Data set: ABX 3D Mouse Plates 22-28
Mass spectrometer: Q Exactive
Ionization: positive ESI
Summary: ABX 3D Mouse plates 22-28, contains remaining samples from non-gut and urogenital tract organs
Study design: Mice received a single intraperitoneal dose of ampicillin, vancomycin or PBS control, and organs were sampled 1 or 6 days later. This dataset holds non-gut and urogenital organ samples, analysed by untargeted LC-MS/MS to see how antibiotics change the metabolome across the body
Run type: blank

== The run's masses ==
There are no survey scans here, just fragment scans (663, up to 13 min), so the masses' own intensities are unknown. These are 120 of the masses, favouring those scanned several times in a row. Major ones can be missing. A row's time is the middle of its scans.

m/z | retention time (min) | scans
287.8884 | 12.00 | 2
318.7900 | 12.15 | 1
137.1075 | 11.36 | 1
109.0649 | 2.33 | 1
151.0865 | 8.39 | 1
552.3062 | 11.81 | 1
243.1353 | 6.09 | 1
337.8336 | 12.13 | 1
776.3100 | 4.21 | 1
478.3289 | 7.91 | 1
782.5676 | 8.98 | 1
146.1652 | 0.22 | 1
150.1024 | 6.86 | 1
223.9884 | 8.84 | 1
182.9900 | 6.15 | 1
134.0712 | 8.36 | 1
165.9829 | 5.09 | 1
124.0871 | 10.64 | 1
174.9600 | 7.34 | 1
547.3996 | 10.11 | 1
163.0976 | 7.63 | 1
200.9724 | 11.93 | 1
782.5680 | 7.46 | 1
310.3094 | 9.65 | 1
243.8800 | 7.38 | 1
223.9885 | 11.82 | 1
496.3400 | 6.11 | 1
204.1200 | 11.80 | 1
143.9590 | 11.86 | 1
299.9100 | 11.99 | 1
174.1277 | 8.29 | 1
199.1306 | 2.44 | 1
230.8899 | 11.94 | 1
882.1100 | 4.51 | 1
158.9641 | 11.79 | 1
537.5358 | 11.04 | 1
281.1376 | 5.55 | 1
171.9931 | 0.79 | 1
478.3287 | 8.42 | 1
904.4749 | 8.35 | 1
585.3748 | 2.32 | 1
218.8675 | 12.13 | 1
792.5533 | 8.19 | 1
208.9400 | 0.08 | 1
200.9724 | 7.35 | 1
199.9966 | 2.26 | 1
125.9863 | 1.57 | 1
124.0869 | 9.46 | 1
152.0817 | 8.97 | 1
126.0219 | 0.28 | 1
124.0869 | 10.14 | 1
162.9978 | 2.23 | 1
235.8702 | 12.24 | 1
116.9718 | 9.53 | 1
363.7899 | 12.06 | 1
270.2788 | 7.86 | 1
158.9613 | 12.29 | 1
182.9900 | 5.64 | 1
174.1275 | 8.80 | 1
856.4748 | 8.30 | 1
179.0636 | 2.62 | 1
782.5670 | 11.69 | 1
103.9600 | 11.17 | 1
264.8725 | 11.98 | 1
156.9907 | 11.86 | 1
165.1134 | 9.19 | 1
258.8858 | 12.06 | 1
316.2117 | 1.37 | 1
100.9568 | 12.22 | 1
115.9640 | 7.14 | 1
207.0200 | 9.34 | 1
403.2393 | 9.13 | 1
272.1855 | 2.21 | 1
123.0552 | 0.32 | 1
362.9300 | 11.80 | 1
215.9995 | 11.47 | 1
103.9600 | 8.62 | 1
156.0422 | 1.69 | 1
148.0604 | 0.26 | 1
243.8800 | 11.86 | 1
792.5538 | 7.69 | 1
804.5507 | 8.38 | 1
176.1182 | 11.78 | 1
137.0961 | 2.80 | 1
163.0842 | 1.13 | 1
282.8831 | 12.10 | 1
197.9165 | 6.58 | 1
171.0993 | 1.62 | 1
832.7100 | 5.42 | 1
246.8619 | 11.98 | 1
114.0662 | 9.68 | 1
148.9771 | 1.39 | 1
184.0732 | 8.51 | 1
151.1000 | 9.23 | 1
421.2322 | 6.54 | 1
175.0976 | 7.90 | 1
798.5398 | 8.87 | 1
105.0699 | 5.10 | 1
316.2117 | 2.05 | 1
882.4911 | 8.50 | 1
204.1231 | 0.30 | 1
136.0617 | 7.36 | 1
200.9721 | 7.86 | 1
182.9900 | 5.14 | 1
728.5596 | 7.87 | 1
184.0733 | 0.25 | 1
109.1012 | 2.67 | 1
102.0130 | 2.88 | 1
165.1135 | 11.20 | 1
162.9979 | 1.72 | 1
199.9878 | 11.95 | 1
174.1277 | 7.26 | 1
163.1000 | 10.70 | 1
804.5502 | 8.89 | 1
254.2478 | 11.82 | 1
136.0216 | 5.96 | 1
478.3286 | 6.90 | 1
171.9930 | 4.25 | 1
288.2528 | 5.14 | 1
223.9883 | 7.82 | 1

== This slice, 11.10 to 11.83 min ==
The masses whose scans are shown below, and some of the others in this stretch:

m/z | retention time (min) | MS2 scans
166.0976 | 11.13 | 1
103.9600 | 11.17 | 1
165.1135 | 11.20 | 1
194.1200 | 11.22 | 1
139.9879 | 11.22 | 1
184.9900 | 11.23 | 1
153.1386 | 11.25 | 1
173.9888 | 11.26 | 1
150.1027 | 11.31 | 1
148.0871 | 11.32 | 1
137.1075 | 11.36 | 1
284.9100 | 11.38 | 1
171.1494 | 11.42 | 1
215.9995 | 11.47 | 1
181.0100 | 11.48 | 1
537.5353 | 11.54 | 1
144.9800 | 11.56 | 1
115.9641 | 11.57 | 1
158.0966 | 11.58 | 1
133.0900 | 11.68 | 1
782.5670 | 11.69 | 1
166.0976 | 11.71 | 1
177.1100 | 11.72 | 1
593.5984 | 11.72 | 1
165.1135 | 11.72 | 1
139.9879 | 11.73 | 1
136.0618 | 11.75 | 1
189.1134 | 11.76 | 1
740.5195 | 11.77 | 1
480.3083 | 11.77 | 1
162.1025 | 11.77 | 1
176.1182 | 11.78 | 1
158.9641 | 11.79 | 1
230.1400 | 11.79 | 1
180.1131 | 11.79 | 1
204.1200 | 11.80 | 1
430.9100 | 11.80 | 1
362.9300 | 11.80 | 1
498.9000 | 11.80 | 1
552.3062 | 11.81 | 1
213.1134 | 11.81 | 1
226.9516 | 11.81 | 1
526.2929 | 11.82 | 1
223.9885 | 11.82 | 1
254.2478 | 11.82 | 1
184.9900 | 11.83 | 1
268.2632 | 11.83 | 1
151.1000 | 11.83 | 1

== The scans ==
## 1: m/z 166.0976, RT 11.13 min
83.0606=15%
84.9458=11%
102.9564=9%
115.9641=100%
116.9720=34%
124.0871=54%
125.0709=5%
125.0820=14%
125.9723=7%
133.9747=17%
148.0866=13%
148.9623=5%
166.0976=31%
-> The ion is C8H12N3O+. This scan alone may not settle the call. Much of the strong signal is not assigned to this ion.

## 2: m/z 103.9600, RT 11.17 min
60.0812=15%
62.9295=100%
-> Likely inorganic or metal-containing ion. This scan alone may not settle the call.

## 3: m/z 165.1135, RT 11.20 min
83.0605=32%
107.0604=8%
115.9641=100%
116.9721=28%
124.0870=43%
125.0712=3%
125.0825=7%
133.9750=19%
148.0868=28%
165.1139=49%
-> Best ion formula, uncertain: C8H13N4+.

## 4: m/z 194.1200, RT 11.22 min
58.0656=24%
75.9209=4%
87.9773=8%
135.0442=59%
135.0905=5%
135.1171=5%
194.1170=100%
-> Likely formula C11H15NO2 ([M+H]+, ion C11H16NO2+).
Peaks: 58.0656 C3H8N+ | 135.0442 C8H7O2+ | 135.1171 C10H15+ | 194.1170 C11H16NO2+ precursor

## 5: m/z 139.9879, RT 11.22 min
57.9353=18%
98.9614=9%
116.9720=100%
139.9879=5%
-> Likely inorganic or metal-containing ion. This scan alone may not settle the call.

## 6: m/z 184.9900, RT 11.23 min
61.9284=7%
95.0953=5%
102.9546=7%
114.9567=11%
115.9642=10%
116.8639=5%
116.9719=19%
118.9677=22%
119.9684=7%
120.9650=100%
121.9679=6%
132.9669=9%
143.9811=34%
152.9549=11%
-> Likely inorganic or metal-containing ion.

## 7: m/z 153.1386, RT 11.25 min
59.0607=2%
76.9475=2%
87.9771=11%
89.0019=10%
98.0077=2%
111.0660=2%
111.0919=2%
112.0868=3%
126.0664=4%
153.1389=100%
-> Best ion formula, uncertain: C9H17N2+. This scan alone may not settle the call.

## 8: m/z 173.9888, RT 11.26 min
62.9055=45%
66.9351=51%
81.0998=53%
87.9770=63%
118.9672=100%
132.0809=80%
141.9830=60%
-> Likely inorganic or metal-containing ion.

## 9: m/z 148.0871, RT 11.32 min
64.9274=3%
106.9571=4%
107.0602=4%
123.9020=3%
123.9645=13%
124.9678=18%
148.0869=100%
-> Best ion formula, uncertain: C8H10N3+.

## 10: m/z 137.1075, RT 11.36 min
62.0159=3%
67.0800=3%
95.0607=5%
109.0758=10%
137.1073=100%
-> Likely formula C8H12N2 ([M+H]+, ion C8H13N2+).
Peaks: 95.0607 C5H7N2+ | 109.0758 C6H9N2+ | 137.1073 C8H13N2+ precursor
Ranked candidates for C8H12N2 [M+H]+: 2-Methyl-3-propylpyrazine, CCCc1nccnc1C, p=0.12 | 2-cyclobutyl-1-methylimidazole, Cn1ccnc1C1CCC1, p=0.07 | 2-Methyl-5-propylpyrazine, CCCc1cnc(C)cn1, p=0.06 | 5-cyclobutyl-1-methylpyrazole, Cn1nccc1C1CCC1, p=0.04 | 2-Sec-butylpyrazine, CCC(C)c1cnccn1, p=0.03 | something else, p=0.68

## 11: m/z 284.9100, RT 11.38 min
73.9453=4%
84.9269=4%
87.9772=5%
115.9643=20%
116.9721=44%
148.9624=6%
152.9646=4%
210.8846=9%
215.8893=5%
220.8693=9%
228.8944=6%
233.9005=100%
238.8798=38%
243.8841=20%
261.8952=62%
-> Likely inorganic or metal-containing ion.

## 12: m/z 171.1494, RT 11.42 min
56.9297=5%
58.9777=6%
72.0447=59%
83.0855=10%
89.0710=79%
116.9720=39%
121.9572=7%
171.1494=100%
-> Tentatively 3-Cyclohexyl-1,1-dimethylurea, CN(C)C(=O)NC1CCCCC1 (C9H18N2O, [M+H]+).
Peaks: 72.0447 C3H6NO+ | 83.0855 C6H11+ | 89.0710 C3H9N2O+ | 171.1494 C9H19N2O+ precursor
Ranked candidates for C9H18N2O [M+H]+: 3-Cyclohexyl-1,1-dimethylurea, CN(C)C(=O)NC1CCCCC1, p=0.57 | something else, p=0.43

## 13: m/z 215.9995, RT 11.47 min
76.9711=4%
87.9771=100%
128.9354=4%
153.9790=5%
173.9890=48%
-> Likely inorganic or metal-containing ion.

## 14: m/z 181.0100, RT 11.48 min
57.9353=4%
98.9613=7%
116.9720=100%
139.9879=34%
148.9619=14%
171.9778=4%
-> Likely inorganic or metal-containing ion.

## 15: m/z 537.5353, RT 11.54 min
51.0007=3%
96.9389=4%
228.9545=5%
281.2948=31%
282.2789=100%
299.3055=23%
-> Likely N-[2-(hexadecanoylamino)ethyl]hexadecanamide, CCCCCCCCCCCCCCCC(=O)NCCNC(=O)CCCCCCCCCCCCCCC or a close isomer (C34H68N2O2, [M+H]+). Class: Fatty Acyls.
Peaks: 281.2948 C18H37N2+ | 282.2789 C18H36NO+ | 299.3055 C18H39N2O+

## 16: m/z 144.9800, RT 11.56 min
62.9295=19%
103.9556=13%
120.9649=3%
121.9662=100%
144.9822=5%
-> Likely inorganic or metal-containing ion. This scan alone may not settle the call.

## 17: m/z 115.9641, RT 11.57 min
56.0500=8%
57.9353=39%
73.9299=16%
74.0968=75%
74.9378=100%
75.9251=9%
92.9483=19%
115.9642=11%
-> Likely inorganic or metal-containing ion.

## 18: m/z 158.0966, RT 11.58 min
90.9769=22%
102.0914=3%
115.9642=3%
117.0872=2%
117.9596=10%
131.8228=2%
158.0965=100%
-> Likely inorganic or metal-containing ion. This scan alone may not settle the call.

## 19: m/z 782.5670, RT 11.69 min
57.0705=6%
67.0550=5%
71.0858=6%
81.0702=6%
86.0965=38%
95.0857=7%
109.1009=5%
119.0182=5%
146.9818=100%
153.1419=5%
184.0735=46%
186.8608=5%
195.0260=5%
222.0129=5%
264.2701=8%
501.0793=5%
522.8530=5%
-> Likely formula C42H82NO8P ([M+Na]+, ion C42H82NNaO8P+). Class: Glycerophospholipids.
Peaks: 57.0705 C4H9+ | 67.0550 C5H7+ | 71.0858 C5H11+ | 81.0702 C6H9+ | 86.0965 C5H12N+ | 95.0857 C7H11+ | 109.1009 C8H13+ | 146.9818 C2H5NaO4P+ | 195.0260 C7H8NaO5+ | 222.0129 C4H10NNaO6P+

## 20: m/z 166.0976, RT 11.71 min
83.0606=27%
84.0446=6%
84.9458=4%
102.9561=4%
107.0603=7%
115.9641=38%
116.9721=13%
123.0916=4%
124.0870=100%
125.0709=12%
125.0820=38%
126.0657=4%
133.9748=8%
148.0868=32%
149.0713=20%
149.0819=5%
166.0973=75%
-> Likely formula C8H11N3O ([M+H]+, ion C8H12N3O+). This scan alone may not settle the call.
Peaks: 83.0606 C4H7N2+ | 84.0446 C4H6NO+ | 107.0603 C6H7N2+ | 124.0870 C6H10N3+ | 125.0709 C6H9N2O+ | 126.0657 C5H8N3O+ | 148.0868 C8H10N3+ | 149.0713 C8H9N2O+ | 166.0973 C8H12N3O+ precursor

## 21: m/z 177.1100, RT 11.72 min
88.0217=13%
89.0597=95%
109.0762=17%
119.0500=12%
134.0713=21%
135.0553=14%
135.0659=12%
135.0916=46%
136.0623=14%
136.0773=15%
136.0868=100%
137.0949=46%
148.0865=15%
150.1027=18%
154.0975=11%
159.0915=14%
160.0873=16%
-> Possibly a dimer of the ion at 89.0597. Low-mass fragments fit 109.0762 C6H9N2+.

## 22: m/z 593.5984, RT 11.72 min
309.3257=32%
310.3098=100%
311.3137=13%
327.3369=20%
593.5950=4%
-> Likely CCCCCCCCCCCCCCCCCC(=O)NCCNC(=O)CCCCCCCCCCCCCCCCC or a close isomer (C38H76N2O2, [M+H]+). Class: Fatty Acyls.
Peaks: 309.3257 C20H41N2+ | 310.3098 C20H40NO+ | 327.3369 C20H43N2O+ | 593.5950 C38H77N2O2+ precursor

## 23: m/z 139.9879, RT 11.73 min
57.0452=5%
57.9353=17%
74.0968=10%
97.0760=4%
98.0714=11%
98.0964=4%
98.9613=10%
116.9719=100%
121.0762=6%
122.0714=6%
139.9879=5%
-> Likely nickel adduct ion: NiC4H6N2+.

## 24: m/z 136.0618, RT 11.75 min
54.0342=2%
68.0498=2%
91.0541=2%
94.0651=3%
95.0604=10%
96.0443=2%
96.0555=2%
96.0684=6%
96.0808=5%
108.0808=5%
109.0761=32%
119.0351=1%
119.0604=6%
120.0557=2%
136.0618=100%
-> The ion is C5H6N5+.

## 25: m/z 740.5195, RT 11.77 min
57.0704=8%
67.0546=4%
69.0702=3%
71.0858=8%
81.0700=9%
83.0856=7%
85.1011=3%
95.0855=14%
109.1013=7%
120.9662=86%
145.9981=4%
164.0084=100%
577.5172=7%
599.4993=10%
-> Likely formula C39H76NO8P ([M+Na]+, ion C39H76NNaO8P+). Class: Glycerophospholipids.
Peaks: 57.0704 C4H9+ | 67.0546 C5H7+ | 71.0858 C5H11+ | 81.0700 C6H9+ | 83.0856 C6H11+ | 95.0855 C7H11+ | 109.1013 C8H13+ | 164.0084 C2H8NNaO4P+ | 599.4993 C37H68NaO4+

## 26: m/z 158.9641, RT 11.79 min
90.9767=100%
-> Likely salt cluster ion.

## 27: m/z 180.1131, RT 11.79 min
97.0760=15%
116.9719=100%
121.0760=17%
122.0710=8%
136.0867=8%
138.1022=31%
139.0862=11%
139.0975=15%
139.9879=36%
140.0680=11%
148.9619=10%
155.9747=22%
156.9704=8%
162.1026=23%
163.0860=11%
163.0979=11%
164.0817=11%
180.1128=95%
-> Best ion formula, uncertain: C9H14N3O+.

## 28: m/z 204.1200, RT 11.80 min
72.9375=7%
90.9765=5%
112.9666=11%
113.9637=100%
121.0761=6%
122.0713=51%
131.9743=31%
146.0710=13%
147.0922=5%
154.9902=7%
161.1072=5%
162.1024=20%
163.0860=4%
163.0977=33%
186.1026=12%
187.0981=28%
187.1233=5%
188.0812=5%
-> Low-mass fragments fit 122.0713 C6H8N3+.

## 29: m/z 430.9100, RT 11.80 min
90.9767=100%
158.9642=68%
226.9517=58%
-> Likely salt cluster ion.

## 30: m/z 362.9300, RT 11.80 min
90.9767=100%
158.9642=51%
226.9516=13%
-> Likely salt cluster ion.

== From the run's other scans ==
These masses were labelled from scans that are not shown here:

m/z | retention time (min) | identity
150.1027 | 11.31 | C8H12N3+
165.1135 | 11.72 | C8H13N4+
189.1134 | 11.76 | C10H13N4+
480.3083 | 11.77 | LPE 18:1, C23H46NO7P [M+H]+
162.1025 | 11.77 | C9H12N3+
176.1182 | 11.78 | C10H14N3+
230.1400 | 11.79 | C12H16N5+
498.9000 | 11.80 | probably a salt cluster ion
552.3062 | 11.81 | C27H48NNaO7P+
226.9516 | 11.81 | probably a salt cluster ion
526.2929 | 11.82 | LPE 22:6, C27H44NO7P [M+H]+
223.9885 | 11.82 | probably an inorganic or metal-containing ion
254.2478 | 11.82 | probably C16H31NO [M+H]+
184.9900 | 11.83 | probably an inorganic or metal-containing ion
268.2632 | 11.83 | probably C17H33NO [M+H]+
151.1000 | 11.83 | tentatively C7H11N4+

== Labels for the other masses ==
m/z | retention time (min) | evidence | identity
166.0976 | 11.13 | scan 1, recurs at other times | probably C8H12N3O+ (the spectrum may be mixed) (perhaps background, or a peak's tail)
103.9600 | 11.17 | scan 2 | probably an inorganic or metal-containing ion
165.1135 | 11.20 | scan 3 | tentatively C8H13N4+
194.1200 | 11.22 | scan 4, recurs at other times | probably C11H15NO2 [M+H]+ (perhaps background, or a peak's tail)
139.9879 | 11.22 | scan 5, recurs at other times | probably an inorganic or metal-containing ion (perhaps background, or a peak's tail)
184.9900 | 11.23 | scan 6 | probably an inorganic or metal-containing ion
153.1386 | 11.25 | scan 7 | tentatively C9H17N2+
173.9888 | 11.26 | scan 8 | probably an inorganic or metal-containing ion
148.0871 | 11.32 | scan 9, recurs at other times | tentatively C8H10N3+ (perhaps background, or a peak's tail)
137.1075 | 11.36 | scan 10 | probably C8H12N2 [M+H]+
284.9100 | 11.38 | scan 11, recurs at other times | probably an inorganic or metal-containing ion (perhaps background, or a peak's tail)
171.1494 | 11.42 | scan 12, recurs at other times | tentatively 3-Cyclohexyl-1,1-dimethylurea, C9H18N2O [M+H]+ (perhaps background, or a peak's tail)
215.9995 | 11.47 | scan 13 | probably an inorganic or metal-containing ion
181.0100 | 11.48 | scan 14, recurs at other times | probably an inorganic or metal-containing ion (perhaps background, or a peak's tail)
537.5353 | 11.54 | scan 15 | likely N-[2-(hexadecanoylamino)ethyl]hexadecanamide or an isomer, C34H68N2O2 [M+H]+, usually a lab contaminant
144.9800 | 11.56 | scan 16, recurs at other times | probably an inorganic or metal-containing ion (perhaps background, or a peak's tail)
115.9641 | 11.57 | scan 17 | probably an inorganic or metal-containing ion
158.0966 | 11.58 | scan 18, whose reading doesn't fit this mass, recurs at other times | unassigned (perhaps background, or a peak's tail)
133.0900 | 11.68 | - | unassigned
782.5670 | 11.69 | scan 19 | probably C42H82NO8P [M+Na]+
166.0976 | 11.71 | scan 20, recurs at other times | probably C8H11N3O [M+H]+ (perhaps background, or a peak's tail)
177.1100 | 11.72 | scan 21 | unassigned
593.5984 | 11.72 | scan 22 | likely CCCCCCCCCCCCCCCCCC(=O)NCCNC(=O)CCCCCCCCCCCCCCCCC or an isomer, C38H76N2O2 [M+H]+, usually a lab contaminant
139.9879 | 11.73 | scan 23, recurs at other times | probably a nickel adduct ion (perhaps background, or a peak's tail)
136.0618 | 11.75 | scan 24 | probably C5H6N5+
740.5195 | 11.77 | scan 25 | probably C39H76NO8P [M+Na]+
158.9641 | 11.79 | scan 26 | probably a salt cluster ion
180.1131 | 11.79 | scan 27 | tentatively C9H14N3O+
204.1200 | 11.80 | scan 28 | unassigned
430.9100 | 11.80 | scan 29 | probably a salt cluster ion
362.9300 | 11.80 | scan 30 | probably a salt cluster ion
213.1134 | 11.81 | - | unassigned